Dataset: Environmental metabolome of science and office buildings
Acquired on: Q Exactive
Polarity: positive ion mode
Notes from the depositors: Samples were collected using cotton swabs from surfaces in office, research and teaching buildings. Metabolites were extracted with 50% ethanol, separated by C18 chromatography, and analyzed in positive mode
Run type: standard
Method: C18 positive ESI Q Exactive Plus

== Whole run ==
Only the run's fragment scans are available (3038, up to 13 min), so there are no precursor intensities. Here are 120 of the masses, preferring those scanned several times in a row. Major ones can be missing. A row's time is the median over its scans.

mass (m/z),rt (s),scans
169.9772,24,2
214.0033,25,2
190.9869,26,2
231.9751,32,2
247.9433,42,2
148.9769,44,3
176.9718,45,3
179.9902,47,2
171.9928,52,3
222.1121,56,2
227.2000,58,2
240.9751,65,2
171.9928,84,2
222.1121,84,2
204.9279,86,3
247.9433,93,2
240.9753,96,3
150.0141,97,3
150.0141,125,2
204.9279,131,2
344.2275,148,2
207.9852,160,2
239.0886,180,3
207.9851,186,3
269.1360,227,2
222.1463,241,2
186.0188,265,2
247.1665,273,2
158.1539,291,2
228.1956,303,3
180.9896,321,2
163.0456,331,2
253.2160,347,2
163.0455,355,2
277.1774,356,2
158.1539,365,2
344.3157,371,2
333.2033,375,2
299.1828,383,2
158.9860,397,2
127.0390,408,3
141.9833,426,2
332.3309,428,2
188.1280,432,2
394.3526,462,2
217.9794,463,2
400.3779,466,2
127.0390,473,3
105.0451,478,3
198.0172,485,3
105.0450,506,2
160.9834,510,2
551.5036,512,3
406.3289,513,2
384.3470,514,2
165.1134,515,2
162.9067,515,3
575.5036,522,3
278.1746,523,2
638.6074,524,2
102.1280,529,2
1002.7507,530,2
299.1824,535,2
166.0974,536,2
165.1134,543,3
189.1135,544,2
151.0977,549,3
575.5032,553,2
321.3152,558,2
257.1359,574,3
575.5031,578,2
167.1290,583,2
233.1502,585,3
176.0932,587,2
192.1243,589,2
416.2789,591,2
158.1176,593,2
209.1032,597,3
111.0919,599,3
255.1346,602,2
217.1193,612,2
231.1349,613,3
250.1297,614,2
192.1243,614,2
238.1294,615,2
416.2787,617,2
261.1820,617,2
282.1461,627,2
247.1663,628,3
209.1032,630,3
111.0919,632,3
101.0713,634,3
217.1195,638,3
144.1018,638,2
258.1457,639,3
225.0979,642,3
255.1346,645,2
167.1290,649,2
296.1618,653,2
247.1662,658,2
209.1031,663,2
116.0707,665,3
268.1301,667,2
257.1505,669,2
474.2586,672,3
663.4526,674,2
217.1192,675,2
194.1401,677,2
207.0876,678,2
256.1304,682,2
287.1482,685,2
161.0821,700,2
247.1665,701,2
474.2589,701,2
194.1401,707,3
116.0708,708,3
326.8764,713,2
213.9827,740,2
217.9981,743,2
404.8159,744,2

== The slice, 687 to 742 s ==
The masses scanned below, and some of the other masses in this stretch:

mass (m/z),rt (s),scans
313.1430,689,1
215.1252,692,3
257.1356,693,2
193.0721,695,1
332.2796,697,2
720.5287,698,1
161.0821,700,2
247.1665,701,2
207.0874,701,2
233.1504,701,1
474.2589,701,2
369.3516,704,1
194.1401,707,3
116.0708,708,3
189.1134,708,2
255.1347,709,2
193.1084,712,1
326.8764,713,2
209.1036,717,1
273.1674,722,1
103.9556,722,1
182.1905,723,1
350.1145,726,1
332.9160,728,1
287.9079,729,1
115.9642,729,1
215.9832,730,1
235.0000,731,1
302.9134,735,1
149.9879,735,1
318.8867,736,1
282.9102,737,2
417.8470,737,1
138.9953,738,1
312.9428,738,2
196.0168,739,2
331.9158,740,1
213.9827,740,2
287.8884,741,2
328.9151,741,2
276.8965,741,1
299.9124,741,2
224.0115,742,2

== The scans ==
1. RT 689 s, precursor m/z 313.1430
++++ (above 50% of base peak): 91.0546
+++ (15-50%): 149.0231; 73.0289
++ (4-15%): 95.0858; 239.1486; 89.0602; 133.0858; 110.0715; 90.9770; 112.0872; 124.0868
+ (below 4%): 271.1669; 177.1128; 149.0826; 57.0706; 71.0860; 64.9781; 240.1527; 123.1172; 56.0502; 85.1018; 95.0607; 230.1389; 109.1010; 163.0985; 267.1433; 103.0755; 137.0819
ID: [M+H]+ of C19H20O4; a weak lead is Benzyl butyl phthalate, CCCCOC(=O)c1ccccc1C(=O)OCc1ccccc1 or something close to it. Estimated probability 0.70.
Fragment ions: 149.0231 C8H5O3+ | 95.0858 C7H11+ | 91.0546 C7H7+ | 73.0289 C3H5O2+

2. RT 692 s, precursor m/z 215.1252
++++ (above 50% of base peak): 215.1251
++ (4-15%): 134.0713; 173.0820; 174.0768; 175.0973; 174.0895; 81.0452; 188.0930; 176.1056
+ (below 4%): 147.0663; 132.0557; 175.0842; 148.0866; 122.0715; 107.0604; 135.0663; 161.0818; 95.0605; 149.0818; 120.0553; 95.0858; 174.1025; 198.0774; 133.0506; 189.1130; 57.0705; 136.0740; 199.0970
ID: Fragments with one fitting formula: 148.0866 C8H10N3+, 134.0713 C7H8N3+, 122.0715 C6H8N3+, 120.0553 C6H6N3+, 107.0604 C6H7N2+, 95.0605 C5H7N2+, 57.0705 C4H9+.

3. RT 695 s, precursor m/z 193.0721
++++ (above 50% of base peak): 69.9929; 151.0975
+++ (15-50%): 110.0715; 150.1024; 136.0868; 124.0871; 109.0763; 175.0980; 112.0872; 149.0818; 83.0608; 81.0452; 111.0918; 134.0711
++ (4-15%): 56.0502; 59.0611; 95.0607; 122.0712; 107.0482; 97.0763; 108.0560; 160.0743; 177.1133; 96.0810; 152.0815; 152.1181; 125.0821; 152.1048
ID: Best ion formula, uncertain: C8H9N4O2+. The call may need more than this one scan. Estimated probability 0.84.
Fragment ions: 149.0818 C7H9N4+ (CO2 lost) | 134.0711 C7H8N3+ (CHNO2 lost) | 122.0712 C6H8N3+ (C2HNO2 lost) | 110.0715 C5H8N3+ (C3HNO2 lost) | 109.0763 C6H9N2+ (C2N2O2 lost) | 108.0560 C5H6N3+ (C3H3NO2 lost) | 107.0482 C5H5N3+• | 97.0763 C5H9N2+ (C3N2O2 lost) | 95.0607 C5H7N2+ (C3H2N2O2 lost) | 83.0608 C4H7N2+ | 81.0452 C4H5N2+ | 69.9929 C2NO2+ | 56.0502 C3H6N+

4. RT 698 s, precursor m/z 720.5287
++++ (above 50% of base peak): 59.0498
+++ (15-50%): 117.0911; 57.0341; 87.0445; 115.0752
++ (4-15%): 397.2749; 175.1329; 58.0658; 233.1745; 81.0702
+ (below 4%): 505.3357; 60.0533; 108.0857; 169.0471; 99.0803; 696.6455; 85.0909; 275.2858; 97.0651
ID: Fragments with one fitting formula: 117.0911 C6H13O2+, 87.0445 C4H7O2+, 59.0498 C3H7O+, 58.0658 C3H8N+, 57.0341 C3H5O+.

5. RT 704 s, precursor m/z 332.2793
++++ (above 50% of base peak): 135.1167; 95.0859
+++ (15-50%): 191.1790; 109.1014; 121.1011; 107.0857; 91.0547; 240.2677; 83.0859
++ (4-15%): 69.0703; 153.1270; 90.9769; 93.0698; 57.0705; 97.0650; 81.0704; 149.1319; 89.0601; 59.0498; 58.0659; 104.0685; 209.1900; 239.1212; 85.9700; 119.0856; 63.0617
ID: Ion C18H38NO4+, likely [M+NH4]+ of C18H34O4; structure open. Estimated probability 0.87.
Fragment ions: 153.1270 C10H17O+ | 149.1319 C11H17+ | 135.1167 C10H15+ | 121.1011 C9H13+ | 119.0856 C9H11+ | 109.1014 C8H13+ | 107.0857 C8H11+ | 97.0650 C6H9O+ | 95.0859 C7H11+ | 93.0698 C7H9+ | 91.0547 C7H7+ | 83.0859 C6H11+ | 81.0704 C6H9+ | 69.0703 C5H9+ | 59.0498 C3H7O+ | 57.0705 C4H9+
Chance of each structure for C18H34O4 [M+NH4]+: 0.18 CC(C)CC(C)(C#CC(C)(CC(C)C)OCCO)OCCO | 0.82 none of these

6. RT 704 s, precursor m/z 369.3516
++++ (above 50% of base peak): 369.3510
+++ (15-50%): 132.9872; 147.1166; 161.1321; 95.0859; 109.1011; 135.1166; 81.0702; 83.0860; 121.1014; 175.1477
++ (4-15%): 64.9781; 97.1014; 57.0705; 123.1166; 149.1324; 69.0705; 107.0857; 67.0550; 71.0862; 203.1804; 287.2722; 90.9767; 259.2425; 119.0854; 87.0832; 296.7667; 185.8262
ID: The ion is C27H45+. Estimated probability 1.00.
Fragment ions: 369.3510 C27H45+ (precursor) | 259.2425 C19H31+ | 203.1804 C15H23+ | 175.1477 C13H19+ | 161.1321 C12H17+ | 149.1324 C11H17+ | 147.1166 C11H15+ | 135.1166 C10H15+ | 123.1166 C9H15+ | 121.1014 C9H13+ | 119.0854 C9H11+ | 109.1011 C8H13+ | 107.0857 C8H11+ | 97.1014 C7H13+ | 95.0859 C7H11+ | 83.0860 C6H11+ | 81.0702 C6H9+ | 71.0862 C5H11+ | 69.0705 C5H9+ | 67.0550 C5H7+ | 57.0705 C4H9+

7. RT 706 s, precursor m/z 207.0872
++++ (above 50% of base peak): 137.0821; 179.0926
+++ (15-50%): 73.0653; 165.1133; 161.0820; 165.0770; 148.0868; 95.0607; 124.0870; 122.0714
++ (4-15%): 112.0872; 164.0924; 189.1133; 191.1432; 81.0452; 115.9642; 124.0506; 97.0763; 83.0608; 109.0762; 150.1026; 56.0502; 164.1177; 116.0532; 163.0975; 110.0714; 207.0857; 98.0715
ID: Best ion formula, uncertain: C9H11N4O2+. Estimated probability 0.59.
Fragment ions: 207.0857 C9H11N4O2+ (precursor) | 179.0926 C8H11N4O+ (CO lost) | 165.0770 C7H9N4O+ (C2H2O lost) | 163.0975 C8H11N4+ (CO2 lost) | 161.0820 C8H9N4+ (CH2O2 lost) | 148.0868 C8H10N3+ (CHNO2 lost) | 137.0821 C6H9N4+ (C3H2O2 lost) | 124.0870 C6H10N3+ (C3HNO2 lost) | 124.0506 C5H6N3O+ (C4H5NO lost) | 122.0714 C6H8N3+ (C3H3NO2 lost) | 110.0714 C5H8N3+ (C4H3NO2 lost) | 109.0762 C6H9N2+ (C3H2N2O2 lost) | 98.0715 C4H8N3+ | 97.0763 C5H9N2+ | 95.0607 C5H7N2+ | 83.0608 C4H7N2+ | 81.0452 C4H5N2+ | 56.0502 C3H6N+

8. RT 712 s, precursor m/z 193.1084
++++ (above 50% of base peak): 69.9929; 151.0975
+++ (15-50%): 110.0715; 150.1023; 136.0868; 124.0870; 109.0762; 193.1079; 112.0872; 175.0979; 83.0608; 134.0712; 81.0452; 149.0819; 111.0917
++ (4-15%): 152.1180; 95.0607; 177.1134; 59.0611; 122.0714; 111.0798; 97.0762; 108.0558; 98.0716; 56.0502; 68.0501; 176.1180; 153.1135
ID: The ion is C9H13N4O+. This ion alone may not settle the call. Estimated probability 0.92.
Fragment ions: 193.1079 C9H13N4O+ (precursor) | 175.0979 C9H11N4+ (H2O lost) | 151.0975 C7H11N4+ (C2H2O lost) | 150.1023 C8H12N3+ (HNCO lost) | 149.0819 C7H9N4+ (C2H4O lost) | 136.0868 C7H10N3+ (C2H3NO lost) | 134.0712 C7H8N3+ (C2H5NO lost) | 124.0870 C6H10N3+ (C3H3NO lost) | 122.0714 C6H8N3+ (C3H5NO lost) | 112.0872 C5H10N3+ (C4H3NO lost) | 111.0917 C6H11N2+ (C3H2N2O lost) | 111.0798 C7H11O+ (C2H2N4 lost) | 110.0715 C5H8N3+ (C4H5NO lost) | 109.0762 C6H9N2+ (C3H4N2O lost) | 108.0558 C5H6N3+ (C4H7NO lost) | 98.0716 C4H8N3+ (C5H5NO lost) | 97.0762 C5H9N2+ (C4H4N2O lost) | 95.0607 C5H7N2+ (C4H6N2O lost) | 83.0608 C4H7N2+ | 81.0452 C4H5N2+ | 68.0501 C4H6N+ | 59.0611 C2H7N2+ | 56.0502 C3H6N+

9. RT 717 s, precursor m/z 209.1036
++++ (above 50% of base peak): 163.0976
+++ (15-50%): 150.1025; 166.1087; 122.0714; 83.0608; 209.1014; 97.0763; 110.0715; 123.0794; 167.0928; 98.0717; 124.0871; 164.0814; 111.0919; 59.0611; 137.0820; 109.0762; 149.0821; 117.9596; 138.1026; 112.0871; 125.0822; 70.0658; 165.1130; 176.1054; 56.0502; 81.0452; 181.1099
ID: Best ion formula, uncertain: C9H13N4O2+. Estimated probability 0.78.
Fragment ions: 209.1014 C9H13N4O2+ (precursor) | 167.0928 C7H11N4O+ (C2H2O lost) | 165.1130 C8H13N4+ (CO2 lost) | 164.0814 C8H10N3O+ (CH3NO lost) | 163.0976 C8H11N4+ (CH2O2 lost) | 150.1025 C8H12N3+ (CHNO2 lost) | 149.0821 C7H9N4+ (C2H4O2 lost) | 138.1026 C7H12N3+ (C2HNO2 lost) | 137.0820 C6H9N4+ (C3H4O2 lost) | 125.0822 C5H9N4+ (C4H4O2 lost) | 124.0871 C6H10N3+ (C3H3NO2 lost) | 123.0794 C6H9N3+• | 122.0714 C6H8N3+ (C3H5NO2 lost) | 112.0871 C5H10N3+ (C4H3NO2 lost) | 111.0919 C6H11N2+ (C3H2N2O2 lost) | 110.0715 C5H8N3+ (C4H5NO2 lost) | 109.0762 C6H9N2+ | 98.0717 C4H8N3+ | 97.0763 C5H9N2+ | 83.0608 C4H7N2+ | 81.0452 C4H5N2+ | 70.0658 C4H8N+ | 59.0611 C2H7N2+ | 56.0502 C3H6N+

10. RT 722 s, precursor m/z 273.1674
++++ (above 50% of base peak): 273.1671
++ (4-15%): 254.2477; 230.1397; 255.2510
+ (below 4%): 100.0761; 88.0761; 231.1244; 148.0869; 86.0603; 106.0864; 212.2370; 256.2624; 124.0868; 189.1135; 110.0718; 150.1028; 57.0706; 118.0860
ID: Fragments with one fitting formula: 150.1028 C8H12N3+, 148.0869 C8H10N3+, 124.0868 C6H10N3+, 110.0718 C5H8N3+, 106.0864 C4H12NO2+, 100.0761 C5H10NO+, 88.0761 C4H10NO+, 86.0603 C4H8NO+.

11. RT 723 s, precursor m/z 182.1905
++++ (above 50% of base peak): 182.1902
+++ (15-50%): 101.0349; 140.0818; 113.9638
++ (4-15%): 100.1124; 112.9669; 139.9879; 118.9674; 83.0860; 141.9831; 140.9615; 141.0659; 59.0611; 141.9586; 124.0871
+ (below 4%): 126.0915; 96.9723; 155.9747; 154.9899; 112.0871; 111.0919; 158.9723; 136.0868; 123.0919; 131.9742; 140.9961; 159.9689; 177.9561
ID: The ion is C12H24N+. A better scan would help confirm this.

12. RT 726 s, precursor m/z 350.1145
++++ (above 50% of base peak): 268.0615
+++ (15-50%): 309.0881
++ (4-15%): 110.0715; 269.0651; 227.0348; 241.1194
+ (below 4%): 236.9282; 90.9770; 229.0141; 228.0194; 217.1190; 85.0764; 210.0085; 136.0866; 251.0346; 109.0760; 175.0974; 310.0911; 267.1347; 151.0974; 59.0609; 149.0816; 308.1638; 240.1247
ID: Formula candidates: C14H21N3NaO4S+, score 0.09. Fragments with one fitting formula: 110.0715 C5H8N3+.

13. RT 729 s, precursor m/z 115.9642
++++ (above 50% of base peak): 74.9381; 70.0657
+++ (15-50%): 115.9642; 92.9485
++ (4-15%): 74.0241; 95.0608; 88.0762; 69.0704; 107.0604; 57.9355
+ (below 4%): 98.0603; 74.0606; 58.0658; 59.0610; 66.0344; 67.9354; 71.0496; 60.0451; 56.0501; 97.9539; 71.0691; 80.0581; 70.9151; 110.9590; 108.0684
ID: Likely nickel adduct ion: NiC2H4NO+. Estimated probability 0.82.

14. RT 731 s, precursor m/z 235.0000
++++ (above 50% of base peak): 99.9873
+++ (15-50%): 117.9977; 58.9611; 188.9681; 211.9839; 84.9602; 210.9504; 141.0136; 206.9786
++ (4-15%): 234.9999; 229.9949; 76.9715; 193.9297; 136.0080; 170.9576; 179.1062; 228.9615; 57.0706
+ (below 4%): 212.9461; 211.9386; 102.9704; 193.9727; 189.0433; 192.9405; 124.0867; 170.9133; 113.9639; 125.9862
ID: Likely inorganic or metal-containing ion. Estimated probability 0.80.

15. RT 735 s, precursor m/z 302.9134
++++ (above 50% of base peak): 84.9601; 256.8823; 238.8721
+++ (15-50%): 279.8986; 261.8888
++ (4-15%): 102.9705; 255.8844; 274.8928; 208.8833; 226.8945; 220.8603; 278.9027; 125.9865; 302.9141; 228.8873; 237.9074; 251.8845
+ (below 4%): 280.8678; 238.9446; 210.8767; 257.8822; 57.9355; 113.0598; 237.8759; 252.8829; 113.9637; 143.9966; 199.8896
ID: Likely inorganic or metal-containing ion. Estimated probability 0.80.

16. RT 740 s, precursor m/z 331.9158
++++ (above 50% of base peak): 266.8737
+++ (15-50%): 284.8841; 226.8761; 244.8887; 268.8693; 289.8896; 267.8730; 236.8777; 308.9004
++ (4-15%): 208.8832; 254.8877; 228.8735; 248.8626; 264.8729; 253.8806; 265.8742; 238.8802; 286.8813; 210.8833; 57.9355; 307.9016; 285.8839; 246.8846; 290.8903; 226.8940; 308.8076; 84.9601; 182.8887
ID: Likely inorganic or metal-containing ion. Estimated probability 0.80.

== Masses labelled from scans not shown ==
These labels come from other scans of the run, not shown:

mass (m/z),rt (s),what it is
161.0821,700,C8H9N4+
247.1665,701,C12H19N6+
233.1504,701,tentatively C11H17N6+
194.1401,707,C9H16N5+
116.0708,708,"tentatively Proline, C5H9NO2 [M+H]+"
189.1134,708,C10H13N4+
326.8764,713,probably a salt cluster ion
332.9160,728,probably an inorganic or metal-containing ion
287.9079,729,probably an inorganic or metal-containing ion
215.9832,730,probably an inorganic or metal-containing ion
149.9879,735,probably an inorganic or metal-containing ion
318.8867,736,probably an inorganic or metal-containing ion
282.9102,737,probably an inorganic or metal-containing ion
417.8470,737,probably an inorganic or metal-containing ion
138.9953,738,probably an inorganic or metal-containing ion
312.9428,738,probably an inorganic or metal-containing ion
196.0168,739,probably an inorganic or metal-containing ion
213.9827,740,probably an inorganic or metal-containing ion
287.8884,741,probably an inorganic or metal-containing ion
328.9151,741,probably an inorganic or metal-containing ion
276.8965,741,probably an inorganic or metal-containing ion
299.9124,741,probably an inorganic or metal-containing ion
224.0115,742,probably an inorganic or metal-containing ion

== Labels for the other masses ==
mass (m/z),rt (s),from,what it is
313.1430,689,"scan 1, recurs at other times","tentatively Benzyl butyl phthalate or an isomer, C19H20O4 [M+H]+, usually a lab contaminant (perhaps background, or a peak's tail)"
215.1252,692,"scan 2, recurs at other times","unknown (perhaps background, or a peak's tail)"
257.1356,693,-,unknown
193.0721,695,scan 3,tentatively C8H9N4O2+
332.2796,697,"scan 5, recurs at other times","probably C18H34O4 [M+NH4]+ (perhaps background, or a peak's tail)"
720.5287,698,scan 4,unknown
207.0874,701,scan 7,tentatively C9H11N4O2+
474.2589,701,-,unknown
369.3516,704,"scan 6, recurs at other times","C27H45+ (perhaps background, or a peak's tail)"
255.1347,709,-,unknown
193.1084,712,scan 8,probably C9H13N4O+
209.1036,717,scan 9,tentatively C9H13N4O2+
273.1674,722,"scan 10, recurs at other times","unknown (perhaps background, or a peak's tail)"
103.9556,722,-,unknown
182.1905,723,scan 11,probably C12H24N+
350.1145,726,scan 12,unknown
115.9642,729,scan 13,probably a nickel adduct ion
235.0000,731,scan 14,probably an inorganic or metal-containing ion
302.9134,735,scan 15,probably an inorganic or metal-containing ion
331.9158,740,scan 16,probably an inorganic or metal-containing ion